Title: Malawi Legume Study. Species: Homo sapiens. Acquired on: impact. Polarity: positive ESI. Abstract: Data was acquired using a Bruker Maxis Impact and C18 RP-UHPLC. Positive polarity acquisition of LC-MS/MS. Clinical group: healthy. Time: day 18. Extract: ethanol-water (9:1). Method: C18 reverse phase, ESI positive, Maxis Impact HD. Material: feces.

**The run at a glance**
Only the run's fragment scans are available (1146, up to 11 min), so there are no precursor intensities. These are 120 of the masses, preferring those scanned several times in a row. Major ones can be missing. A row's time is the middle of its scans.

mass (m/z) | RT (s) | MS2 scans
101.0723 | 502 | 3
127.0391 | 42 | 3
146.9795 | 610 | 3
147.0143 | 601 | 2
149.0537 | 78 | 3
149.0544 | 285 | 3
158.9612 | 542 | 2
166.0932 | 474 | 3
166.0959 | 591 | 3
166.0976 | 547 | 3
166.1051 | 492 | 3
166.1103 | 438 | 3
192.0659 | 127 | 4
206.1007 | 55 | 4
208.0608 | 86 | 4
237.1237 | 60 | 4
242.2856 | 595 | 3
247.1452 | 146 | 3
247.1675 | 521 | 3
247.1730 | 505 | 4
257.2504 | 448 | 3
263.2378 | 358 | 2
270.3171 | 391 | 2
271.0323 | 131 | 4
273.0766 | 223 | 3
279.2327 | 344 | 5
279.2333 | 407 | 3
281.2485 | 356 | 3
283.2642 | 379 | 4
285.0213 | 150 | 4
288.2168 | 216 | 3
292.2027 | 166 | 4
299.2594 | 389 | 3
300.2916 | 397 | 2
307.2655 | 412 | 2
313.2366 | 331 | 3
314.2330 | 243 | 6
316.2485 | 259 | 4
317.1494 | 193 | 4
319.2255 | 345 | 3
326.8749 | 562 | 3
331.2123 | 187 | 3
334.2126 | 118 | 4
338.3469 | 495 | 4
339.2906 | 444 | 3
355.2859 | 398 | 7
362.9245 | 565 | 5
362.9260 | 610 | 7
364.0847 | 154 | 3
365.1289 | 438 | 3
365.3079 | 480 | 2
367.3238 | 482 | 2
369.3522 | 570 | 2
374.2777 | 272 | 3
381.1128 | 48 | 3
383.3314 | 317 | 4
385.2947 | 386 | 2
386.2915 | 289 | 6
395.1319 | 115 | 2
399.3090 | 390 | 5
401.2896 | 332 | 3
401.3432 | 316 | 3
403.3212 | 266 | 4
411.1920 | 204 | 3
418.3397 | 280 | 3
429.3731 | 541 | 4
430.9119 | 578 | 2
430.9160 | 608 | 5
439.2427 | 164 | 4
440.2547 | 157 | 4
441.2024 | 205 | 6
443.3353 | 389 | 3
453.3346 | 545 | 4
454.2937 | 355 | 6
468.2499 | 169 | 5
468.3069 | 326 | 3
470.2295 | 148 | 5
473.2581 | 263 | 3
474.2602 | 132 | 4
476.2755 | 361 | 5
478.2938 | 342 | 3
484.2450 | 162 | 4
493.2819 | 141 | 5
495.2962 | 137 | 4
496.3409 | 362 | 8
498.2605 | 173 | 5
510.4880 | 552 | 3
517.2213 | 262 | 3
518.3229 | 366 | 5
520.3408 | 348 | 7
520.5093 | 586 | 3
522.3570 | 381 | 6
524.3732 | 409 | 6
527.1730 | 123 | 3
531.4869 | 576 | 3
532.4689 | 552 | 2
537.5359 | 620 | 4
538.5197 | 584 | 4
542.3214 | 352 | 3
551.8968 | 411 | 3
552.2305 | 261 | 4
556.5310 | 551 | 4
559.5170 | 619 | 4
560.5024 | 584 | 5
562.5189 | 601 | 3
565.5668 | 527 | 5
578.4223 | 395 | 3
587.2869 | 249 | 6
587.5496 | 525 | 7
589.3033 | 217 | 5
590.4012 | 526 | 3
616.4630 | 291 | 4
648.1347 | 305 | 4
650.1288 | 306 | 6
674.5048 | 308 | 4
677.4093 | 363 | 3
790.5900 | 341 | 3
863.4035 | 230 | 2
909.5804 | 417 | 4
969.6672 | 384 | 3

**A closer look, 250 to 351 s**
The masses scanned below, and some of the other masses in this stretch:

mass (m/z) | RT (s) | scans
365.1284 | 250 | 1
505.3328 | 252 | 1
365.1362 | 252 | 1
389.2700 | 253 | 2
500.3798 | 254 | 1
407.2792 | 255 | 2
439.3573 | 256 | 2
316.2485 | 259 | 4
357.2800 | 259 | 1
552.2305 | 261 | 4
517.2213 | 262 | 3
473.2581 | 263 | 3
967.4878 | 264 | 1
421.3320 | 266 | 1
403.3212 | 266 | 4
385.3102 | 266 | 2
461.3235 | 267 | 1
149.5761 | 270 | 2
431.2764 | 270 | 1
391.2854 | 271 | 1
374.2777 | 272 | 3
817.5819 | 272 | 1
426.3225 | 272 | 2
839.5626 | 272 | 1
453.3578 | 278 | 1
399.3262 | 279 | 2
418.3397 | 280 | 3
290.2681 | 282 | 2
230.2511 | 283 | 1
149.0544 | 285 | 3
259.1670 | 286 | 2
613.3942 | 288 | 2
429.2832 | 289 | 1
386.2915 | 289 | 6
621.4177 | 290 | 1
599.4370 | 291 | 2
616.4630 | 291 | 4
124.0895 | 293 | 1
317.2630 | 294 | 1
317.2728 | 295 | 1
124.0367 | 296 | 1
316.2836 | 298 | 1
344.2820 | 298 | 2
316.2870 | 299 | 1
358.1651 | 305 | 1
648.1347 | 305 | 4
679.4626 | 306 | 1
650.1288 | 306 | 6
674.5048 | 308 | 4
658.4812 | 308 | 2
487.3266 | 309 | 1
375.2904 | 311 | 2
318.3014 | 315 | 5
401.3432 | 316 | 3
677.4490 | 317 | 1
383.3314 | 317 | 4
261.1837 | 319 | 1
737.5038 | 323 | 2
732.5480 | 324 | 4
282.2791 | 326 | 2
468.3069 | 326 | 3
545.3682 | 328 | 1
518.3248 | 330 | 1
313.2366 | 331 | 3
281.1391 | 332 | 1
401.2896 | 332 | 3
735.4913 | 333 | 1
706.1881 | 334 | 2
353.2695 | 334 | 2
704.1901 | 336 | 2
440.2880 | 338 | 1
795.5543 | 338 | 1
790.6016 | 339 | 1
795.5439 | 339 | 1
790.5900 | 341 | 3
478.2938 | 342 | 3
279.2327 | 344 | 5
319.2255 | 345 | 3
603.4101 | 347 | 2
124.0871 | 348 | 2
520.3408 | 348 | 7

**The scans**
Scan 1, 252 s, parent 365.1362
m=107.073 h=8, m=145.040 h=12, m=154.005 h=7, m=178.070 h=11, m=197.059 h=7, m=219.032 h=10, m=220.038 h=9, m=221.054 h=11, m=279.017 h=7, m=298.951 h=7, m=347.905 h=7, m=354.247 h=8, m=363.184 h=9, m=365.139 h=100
Composition C20H22NaO5+; not identified further. This ion alone may not settle the call.

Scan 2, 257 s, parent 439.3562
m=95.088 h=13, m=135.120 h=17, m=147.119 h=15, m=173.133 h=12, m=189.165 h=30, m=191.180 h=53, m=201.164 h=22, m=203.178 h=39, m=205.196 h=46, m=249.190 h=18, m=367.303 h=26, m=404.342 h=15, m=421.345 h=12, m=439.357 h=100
Composition C30H47O2+; not identified further.

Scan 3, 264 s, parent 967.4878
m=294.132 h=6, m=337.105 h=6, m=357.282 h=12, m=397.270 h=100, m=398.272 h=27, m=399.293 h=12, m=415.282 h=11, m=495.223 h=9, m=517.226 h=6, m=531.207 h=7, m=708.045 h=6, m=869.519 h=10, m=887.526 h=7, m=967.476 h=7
Ion formula probably C48H80NaO14S2+. (p = 0.84).
Peak assignments:
357.282 C21H41O2S+
397.270 C24H38NaO3+
869.519 C48H78NaO10S+
887.526 C48H80NaO11S+

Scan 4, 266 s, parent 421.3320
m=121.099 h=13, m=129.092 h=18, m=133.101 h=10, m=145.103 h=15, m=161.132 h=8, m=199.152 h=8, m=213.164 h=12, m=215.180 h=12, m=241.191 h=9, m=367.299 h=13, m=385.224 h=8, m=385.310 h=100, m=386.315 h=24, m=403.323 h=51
Composition C26H45O4+; not identified further. (p = 1.00).
Peak assignments:
129.092 C7H13O2+
133.101 C10H13+
161.132 C12H17+
213.164 C16H21+
215.180 C16H23+
367.299 C26H39O+
385.310 C26H41O2+
403.323 C26H43O3+

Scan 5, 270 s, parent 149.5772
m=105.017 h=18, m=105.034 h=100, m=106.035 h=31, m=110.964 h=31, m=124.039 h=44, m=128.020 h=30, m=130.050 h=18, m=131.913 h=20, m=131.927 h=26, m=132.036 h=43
Unassigned.

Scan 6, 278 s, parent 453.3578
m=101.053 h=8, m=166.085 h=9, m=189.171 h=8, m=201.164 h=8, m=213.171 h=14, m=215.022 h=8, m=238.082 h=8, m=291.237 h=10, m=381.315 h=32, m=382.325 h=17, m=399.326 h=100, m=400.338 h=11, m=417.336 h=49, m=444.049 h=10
Composition C27H49O5+; not identified further. (p = 0.93).
Peak assignments:
201.164 C15H21+
381.315 C27H41O+
399.326 C27H43O2+
417.336 C27H45O3+

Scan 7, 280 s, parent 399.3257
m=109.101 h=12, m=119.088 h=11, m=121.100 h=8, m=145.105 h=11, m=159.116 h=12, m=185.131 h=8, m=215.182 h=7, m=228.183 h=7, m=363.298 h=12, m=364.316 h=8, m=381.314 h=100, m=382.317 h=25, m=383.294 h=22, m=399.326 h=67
Composition C27H43O2+; not identified further. (p = 1.00). Likely class: Steroids and steroid derivatives.
Candidates, with the chance of each:
Calcitriol, C=C1C(=CC=C2CCCC3(C)C2CCC3C(C)CCCC(C)(C)O)CC(O)CC1O as [M+H-H2O]+ (0.10)
Secalciferol, C=C1CCC(O)CC1=CC=C1CCCC2(C)C1CCC2C(C)CCC(O)C(C)(C)O as [M+H-H2O]+ (0.10)
C=C1C(=CC=C2C=CCC3(C)C2CCC3C(C)CCCC(C)(C)O)CCCC1O as [M+H]+ (0.06)
Tacalcitol, C=C1C(=CC=C2CCCC3(C)C2CCC3C(C)CCC(O)C(C)C)CC(O)CC1O as [M+H-H2O]+ (0.05)
something else (0.69)
Peak assignments:
109.101 C8H13+
121.100 C9H13+
159.116 C12H15+
185.131 C14H17+
381.314 C27H41O+
383.294 C26H39O2+
399.326 C27H43O2+ precursor

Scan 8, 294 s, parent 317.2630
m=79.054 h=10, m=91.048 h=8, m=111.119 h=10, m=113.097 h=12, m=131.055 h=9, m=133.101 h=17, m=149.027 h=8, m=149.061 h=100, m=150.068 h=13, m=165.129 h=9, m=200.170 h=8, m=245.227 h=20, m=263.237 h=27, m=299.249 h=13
Fragments with one fitting formula: 113.097 C7H13O+, 79.054 C6H7+.

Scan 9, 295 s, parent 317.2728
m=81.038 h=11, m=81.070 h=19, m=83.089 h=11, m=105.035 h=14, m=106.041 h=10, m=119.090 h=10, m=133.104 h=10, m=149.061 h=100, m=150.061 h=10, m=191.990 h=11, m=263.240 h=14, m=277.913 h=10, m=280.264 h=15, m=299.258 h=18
Mass differences fit 3 H2O to 263.240. Fragments with one fitting formula: 81.070 C6H9+.

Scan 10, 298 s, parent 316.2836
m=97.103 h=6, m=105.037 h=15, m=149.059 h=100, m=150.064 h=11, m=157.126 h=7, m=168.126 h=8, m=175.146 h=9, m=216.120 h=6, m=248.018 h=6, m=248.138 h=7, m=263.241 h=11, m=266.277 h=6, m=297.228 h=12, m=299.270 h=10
Composition C18H38NO3+; not identified further. This scan alone may not settle the call.

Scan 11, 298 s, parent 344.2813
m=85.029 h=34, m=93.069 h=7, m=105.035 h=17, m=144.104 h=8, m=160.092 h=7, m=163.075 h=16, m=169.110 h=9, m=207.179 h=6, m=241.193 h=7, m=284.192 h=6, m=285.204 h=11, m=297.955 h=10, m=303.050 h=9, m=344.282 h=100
Composition C19H38NO4+; not identified further. This scan alone may not settle the call.

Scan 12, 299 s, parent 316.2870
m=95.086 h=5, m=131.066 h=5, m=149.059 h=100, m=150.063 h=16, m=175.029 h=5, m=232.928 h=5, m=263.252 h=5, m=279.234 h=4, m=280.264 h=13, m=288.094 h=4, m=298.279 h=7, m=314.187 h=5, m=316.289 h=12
Composition C18H38NO3+; not identified further. This scan alone may not settle the call.

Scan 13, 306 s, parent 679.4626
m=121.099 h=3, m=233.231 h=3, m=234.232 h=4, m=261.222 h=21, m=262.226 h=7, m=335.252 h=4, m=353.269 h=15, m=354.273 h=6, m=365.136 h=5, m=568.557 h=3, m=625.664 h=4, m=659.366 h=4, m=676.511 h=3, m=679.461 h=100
[M+Na]+ of C33H68O12, probably PPG (11), CC(O)COC(C)COC(C)COC(C)COC(C)COC(C)COC(C)COC(C)COC(C)COC(C)COC(C)CO. This ion alone may not settle the call. (p = 0.71).
Peak assignments:
261.222 C18H29O+
353.269 C21H37O4+
679.461 C33H68NaO12+ precursor

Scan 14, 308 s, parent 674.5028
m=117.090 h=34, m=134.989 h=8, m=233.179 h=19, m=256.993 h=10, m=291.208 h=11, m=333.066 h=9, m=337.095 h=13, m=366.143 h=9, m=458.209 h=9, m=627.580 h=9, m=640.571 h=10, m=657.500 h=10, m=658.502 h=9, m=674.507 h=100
Elutes with scan 13, and together they fit one molecule, C33H68O12, as [M+Na]+ there and [M+NH4]+ here. So this ion is probably C33H72NO12+.

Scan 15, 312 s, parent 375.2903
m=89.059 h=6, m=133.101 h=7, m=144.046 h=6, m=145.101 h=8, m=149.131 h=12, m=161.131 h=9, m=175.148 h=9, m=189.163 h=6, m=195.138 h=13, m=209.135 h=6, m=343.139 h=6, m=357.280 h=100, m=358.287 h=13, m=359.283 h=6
Composition C24H39O3+; not identified further. (p = 1.00).
Peak assignments:
133.101 C10H13+
145.101 C11H13+
175.148 C13H19+
189.163 C14H21+
195.138 C12H19O2+
357.280 C24H37O2+

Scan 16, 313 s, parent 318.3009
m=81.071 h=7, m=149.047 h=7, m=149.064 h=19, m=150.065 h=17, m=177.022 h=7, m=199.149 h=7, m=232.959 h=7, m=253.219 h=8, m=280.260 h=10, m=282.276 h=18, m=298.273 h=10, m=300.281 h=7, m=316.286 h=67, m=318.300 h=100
Ion formula probably C18H40NO3+.

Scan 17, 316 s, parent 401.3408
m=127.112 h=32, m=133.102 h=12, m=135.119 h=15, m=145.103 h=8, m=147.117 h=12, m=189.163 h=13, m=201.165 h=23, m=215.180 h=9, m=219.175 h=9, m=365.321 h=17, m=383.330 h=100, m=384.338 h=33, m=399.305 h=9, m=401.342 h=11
Tentatively 24-oxocholesterol (LMST01010133), CC(C)C(=O)CCC(C)C1CCC2C3CC=C4CC(O)CCC4(C)C3CCC12C or a related isomer (C27H44O2, [M+H]+). (p = 0.56). Likely class: Steroids and steroid derivatives.
Candidates for C27H44O2 [M+H]+, with the chance of each:
24-oxocholesterol (LMST01010133), CC(C)C(=O)CCC(C)C1CCC2C3CC=C4CC(O)CCC4(C)C3CCC12C (0.26)
something else (0.74)
Peak assignments:
127.112 C8H15O+
133.102 C10H13+
145.103 C11H13+
147.117 C11H15+
189.163 C14H21+
201.165 C15H21+
215.180 C16H23+
219.175 C15H23O+
365.321 C27H41+
383.330 C27H43O+
401.342 C27H45O2+ precursor

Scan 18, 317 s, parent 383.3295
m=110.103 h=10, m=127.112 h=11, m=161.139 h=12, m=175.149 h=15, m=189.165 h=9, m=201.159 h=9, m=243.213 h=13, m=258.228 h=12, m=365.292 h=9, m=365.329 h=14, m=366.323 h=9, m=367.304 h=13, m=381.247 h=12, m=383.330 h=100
Composition C27H43O+; not identified further. This scan alone may not settle the call.

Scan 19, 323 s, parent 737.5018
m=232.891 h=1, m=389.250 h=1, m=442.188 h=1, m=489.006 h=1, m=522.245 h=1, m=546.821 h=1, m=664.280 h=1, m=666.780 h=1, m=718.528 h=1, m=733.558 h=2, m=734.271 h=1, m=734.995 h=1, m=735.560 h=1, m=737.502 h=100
Composition C36H74NaO13+; not identified further. This ion alone may not settle the call.

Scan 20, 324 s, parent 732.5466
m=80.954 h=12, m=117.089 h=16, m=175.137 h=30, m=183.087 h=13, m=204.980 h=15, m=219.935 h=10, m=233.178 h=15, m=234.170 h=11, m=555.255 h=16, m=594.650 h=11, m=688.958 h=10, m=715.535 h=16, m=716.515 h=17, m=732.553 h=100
Ion formula probably C36H78NO13+. This scan alone may not settle the call.

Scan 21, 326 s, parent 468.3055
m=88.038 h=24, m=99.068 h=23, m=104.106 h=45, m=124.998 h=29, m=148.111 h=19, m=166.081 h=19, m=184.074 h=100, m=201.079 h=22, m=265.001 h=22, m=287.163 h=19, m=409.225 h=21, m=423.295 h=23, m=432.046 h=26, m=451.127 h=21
Fragments with one fitting formula: 104.106 C5H14NO+.

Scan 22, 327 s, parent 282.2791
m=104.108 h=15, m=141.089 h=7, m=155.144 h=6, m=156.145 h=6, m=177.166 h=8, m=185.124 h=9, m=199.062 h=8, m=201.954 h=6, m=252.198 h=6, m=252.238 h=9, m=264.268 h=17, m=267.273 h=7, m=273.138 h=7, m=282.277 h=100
Ion formula probably C18H36NO+.

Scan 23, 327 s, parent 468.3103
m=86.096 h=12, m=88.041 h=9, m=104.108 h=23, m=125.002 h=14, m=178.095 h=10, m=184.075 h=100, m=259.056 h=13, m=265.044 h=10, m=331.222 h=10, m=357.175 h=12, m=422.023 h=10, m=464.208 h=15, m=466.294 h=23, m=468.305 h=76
LPC 14:0, C22H46NO7P, [M+H]+; lysophosphatidylcholine by its class-specific fragments.
Peak assignments:
86.096 C5H12N+
88.041 C3H6NO2+
104.108 C5H14NO+
184.075 C12H10NO+
468.305 C22H47NO7P+ precursor

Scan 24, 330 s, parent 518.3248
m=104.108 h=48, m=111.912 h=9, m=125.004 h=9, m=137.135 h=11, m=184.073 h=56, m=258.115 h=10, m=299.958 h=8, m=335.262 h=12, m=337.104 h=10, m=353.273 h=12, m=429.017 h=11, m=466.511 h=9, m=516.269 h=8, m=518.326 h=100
LPC 18:3, C26H48NO7P, [M+H]+; lysophosphatidylcholine by its class-specific fragments.
Peak assignments:
104.108 C5H14NO+
184.073 C5H15NO4P+
518.326 C26H49NO7P+ precursor

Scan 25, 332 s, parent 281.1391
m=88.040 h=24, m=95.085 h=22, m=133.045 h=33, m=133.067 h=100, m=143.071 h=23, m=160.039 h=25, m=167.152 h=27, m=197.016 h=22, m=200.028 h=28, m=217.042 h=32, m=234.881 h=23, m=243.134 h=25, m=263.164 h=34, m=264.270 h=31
Ion formula probably C15H21O5+. This scan alone may not settle the call. Some main peaks are unassigned, so the spectrum may be mixed.

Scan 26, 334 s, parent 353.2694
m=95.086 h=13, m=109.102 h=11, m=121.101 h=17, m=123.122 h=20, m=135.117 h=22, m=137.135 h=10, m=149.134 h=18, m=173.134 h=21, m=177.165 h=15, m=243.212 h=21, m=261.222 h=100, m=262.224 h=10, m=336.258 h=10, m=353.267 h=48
Tentatively the lipid MG 18:3 (C21H36O4, [M+H]+). (p = 0.58).
Peak assignments:
95.086 C7H11+
109.102 C8H13+
121.101 C9H13+
135.117 C10H15+
173.134 C13H17+
177.165 C13H21+
243.212 C18H27+
261.222 C18H29O+
353.267 C21H37O4+ precursor

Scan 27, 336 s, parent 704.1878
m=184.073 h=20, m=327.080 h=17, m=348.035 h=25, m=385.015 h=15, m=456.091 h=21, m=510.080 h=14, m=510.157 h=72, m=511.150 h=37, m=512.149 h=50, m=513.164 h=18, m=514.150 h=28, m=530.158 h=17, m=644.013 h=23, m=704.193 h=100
Unassigned.

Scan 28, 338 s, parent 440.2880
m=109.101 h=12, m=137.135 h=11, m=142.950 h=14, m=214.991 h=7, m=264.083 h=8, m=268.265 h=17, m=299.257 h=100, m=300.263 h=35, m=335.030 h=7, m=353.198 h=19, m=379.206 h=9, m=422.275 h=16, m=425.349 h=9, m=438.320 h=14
Tentative formulas, best first: C26H38N3O3+, score 0.10. Fragments with one fitting formula: 109.101 C8H13+.

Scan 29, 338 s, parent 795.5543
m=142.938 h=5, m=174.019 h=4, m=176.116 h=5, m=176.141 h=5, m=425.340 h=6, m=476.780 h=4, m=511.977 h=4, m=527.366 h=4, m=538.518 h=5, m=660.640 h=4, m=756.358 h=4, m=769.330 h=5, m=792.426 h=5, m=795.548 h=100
Ion formula probably C43H81NaO9P+. This ion alone may not settle the call.

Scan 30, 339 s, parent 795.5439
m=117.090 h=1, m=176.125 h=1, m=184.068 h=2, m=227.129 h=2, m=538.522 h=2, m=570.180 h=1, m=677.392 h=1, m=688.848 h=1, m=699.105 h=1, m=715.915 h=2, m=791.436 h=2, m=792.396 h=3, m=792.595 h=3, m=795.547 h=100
Ion formula probably C39H80NaO14+. This ion alone may not settle the call.

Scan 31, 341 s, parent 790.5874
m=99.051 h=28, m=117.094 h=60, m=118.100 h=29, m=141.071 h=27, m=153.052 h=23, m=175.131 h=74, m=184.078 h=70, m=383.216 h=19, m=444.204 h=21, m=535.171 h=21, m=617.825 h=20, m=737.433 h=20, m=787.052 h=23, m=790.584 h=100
Ion formula probably C39H84NO14+. This ion alone may not settle the call. Some main peaks are unassigned, so the spectrum may be mixed.

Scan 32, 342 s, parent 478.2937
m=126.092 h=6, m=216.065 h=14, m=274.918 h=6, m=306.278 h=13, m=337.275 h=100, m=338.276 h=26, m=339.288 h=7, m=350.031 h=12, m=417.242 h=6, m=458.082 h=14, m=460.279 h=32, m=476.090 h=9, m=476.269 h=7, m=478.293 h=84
Lipid: LPE 18:2 (C23H44NO7P, [M+H]+). The chain is known only by its carbons and double bonds.
Peak assignments:
126.092 C7H12NO+
306.278 C20H36NO+
337.275 C21H37O3+
339.288 C21H39O3+
417.242 C21H38O6P+
460.279 C23H43NO6P+
478.293 C23H45NO7P+ precursor

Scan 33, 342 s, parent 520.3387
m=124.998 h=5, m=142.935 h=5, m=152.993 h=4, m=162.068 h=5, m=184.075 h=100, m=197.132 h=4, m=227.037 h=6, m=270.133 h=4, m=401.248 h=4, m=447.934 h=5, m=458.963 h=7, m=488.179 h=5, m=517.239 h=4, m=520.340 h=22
Tentatively the lipid LPC 18:2 (C26H50NO7P, [M+H]+). (p = 0.64)

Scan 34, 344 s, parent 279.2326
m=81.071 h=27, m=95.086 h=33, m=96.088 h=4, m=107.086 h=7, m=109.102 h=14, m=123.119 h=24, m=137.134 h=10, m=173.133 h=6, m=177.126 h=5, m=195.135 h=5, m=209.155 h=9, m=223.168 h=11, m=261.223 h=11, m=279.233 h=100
Likely the lipid FA 18:3 (C18H30O2, [M+H]+). (p = 0.80).
Peak assignments:
81.071 C6H9+
95.086 C7H11+
107.086 C8H11+
109.102 C8H13+
137.134 C10H17+
177.126 C12H17O+
209.155 C13H21O2+
223.168 C14H23O2+
261.223 C18H29O+
279.233 C18H31O2+ precursor

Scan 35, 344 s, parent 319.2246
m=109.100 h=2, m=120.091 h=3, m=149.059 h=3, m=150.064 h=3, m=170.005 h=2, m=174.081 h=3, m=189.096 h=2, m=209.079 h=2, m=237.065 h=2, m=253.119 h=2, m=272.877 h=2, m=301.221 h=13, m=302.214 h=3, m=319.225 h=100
Ion formula probably C18H32NaO3+. This ion alone may not settle the call.

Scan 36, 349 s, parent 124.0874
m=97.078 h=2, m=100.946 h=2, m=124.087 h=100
Ion formula probably C6H10N3+. This scan alone may not settle the call.

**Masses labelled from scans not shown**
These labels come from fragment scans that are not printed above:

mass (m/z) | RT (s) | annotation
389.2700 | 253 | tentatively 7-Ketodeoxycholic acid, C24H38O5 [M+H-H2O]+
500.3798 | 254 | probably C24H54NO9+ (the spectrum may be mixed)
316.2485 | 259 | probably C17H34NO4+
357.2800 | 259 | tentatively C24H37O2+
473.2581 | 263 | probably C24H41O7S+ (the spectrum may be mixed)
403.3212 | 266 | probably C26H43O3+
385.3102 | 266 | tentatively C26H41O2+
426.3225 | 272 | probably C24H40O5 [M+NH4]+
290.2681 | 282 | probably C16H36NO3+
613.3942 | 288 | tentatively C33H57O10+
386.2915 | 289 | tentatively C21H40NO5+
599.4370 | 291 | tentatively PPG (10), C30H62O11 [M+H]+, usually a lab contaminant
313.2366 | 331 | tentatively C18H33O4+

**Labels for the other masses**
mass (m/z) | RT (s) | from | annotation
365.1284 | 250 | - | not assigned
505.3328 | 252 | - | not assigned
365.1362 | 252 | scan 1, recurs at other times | probably C20H22NaO5+ (perhaps background, or a peak's tail)
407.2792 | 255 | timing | probably [M+H]+ of the molecule that gives 389.2700 (tentatively 7-Ketodeoxycholic acid)
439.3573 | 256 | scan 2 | probably C30H47O2+
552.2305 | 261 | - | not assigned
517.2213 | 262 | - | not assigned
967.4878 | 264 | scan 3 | tentatively C48H80NaO14S2+
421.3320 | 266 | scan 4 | C26H45O4+
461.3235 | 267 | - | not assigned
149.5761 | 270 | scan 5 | not assigned
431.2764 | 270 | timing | probably [M+Na]+ of the molecule that gives 426.3225 (C24H40O5)
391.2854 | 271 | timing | probably [M+H-H2O]+ of the molecule that gives 426.3225 (C24H40O5)
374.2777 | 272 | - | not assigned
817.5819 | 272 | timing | probably [2M+H]+ of the molecule that gives 426.3225 (C24H40O5)
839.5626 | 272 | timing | probably [2M+Na]+ of the molecule that gives 426.3225 (C24H40O5)
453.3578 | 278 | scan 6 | C27H49O5+
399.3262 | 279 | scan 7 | C27H43O2+
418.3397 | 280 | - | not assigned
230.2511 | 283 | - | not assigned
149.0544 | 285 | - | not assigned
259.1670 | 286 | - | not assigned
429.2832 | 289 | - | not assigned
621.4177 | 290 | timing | probably [M+Na]+ of the molecule that gives 599.4370 (tentatively PPG (10)), usually a lab contaminant
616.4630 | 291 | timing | probably [M+NH4]+ of the molecule that gives 599.4370 (tentatively PPG (10)), usually a lab contaminant
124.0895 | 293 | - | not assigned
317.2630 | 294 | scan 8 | not assigned
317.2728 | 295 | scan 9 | not assigned
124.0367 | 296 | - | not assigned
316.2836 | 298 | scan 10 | probably C18H38NO3+
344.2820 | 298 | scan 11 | probably C19H38NO4+
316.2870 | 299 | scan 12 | probably C18H38NO3+
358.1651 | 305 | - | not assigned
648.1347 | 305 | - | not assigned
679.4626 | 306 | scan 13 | likely PPG (11), C33H68O12 [M+Na]+, usually a lab contaminant
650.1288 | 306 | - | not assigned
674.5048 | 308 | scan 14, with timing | probably [M+NH4]+ of the molecule that gives 679.4626 (likely PPG (11)), usually a lab contaminant
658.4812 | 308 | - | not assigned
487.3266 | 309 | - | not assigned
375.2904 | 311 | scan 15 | C24H39O3+
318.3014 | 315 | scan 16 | tentatively C18H40NO3+
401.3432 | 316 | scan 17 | tentatively 24-oxocholesterol (LMST01010133) or an isomer, C27H44O2 [M+H]+
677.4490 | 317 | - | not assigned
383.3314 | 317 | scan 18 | probably C27H43O+
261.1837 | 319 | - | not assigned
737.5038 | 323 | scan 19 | probably C36H74NaO13+
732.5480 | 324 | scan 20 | tentatively C36H78NO13+
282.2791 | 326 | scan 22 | tentatively C18H36NO+
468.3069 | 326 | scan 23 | LPC 14:0, C22H46NO7P [M+H]+
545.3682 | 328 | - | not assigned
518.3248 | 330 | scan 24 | LPC 18:3, C26H48NO7P [M+H]+
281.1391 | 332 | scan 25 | tentatively C15H21O5+ (the spectrum may be mixed)
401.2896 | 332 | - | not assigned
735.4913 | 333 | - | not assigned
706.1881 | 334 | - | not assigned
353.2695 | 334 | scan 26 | tentatively MG 18:3, C21H36O4 [M+H]+
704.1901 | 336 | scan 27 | not assigned
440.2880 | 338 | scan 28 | not assigned
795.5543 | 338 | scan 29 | tentatively C43H81NaO9P+
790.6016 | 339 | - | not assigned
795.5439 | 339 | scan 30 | tentatively C39H80NaO14+
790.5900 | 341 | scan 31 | tentatively C39H84NO14+ (the spectrum may be mixed)
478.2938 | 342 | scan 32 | LPE 18:2, C23H44NO7P [M+H]+
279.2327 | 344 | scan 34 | likely FA 18:3, C18H30O2 [M+H]+
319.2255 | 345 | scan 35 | tentatively C18H32NaO3+
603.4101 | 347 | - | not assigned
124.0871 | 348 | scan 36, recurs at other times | tentatively C6H10N3+ (perhaps background, or a peak's tail)
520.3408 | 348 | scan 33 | tentatively LPC 18:2, C26H50NO7P [M+H]+

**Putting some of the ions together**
- At 253 s, 2 masses probably come from one molecule, tentatively 7-Ketodeoxycholic acid (C24H38O5): 389.2700 [M+H-H2O]+ and 407.2792 [M+H]+.
- At 272 s, 5 masses probably come from one molecule, C24H40O5: 426.3225 [M+NH4]+, 431.2764 [M+Na]+, 391.2854 [M+H-H2O]+, 817.5819 [2M+H]+ and 839.5626 [2M+Na]+.
- At 291 s, 3 masses probably come from one molecule, tentatively PPG (10) (C30H62O11), usually a lab contaminant: 599.4370 [M+H]+, 621.4177 [M+Na]+ and 616.4630 [M+NH4]+.
- At 306 s, 2 masses probably come from one molecule, likely PPG (11) (C33H68O12), usually a lab contaminant: 679.4626 [M+Na]+ and 674.5048 [M+NH4]+.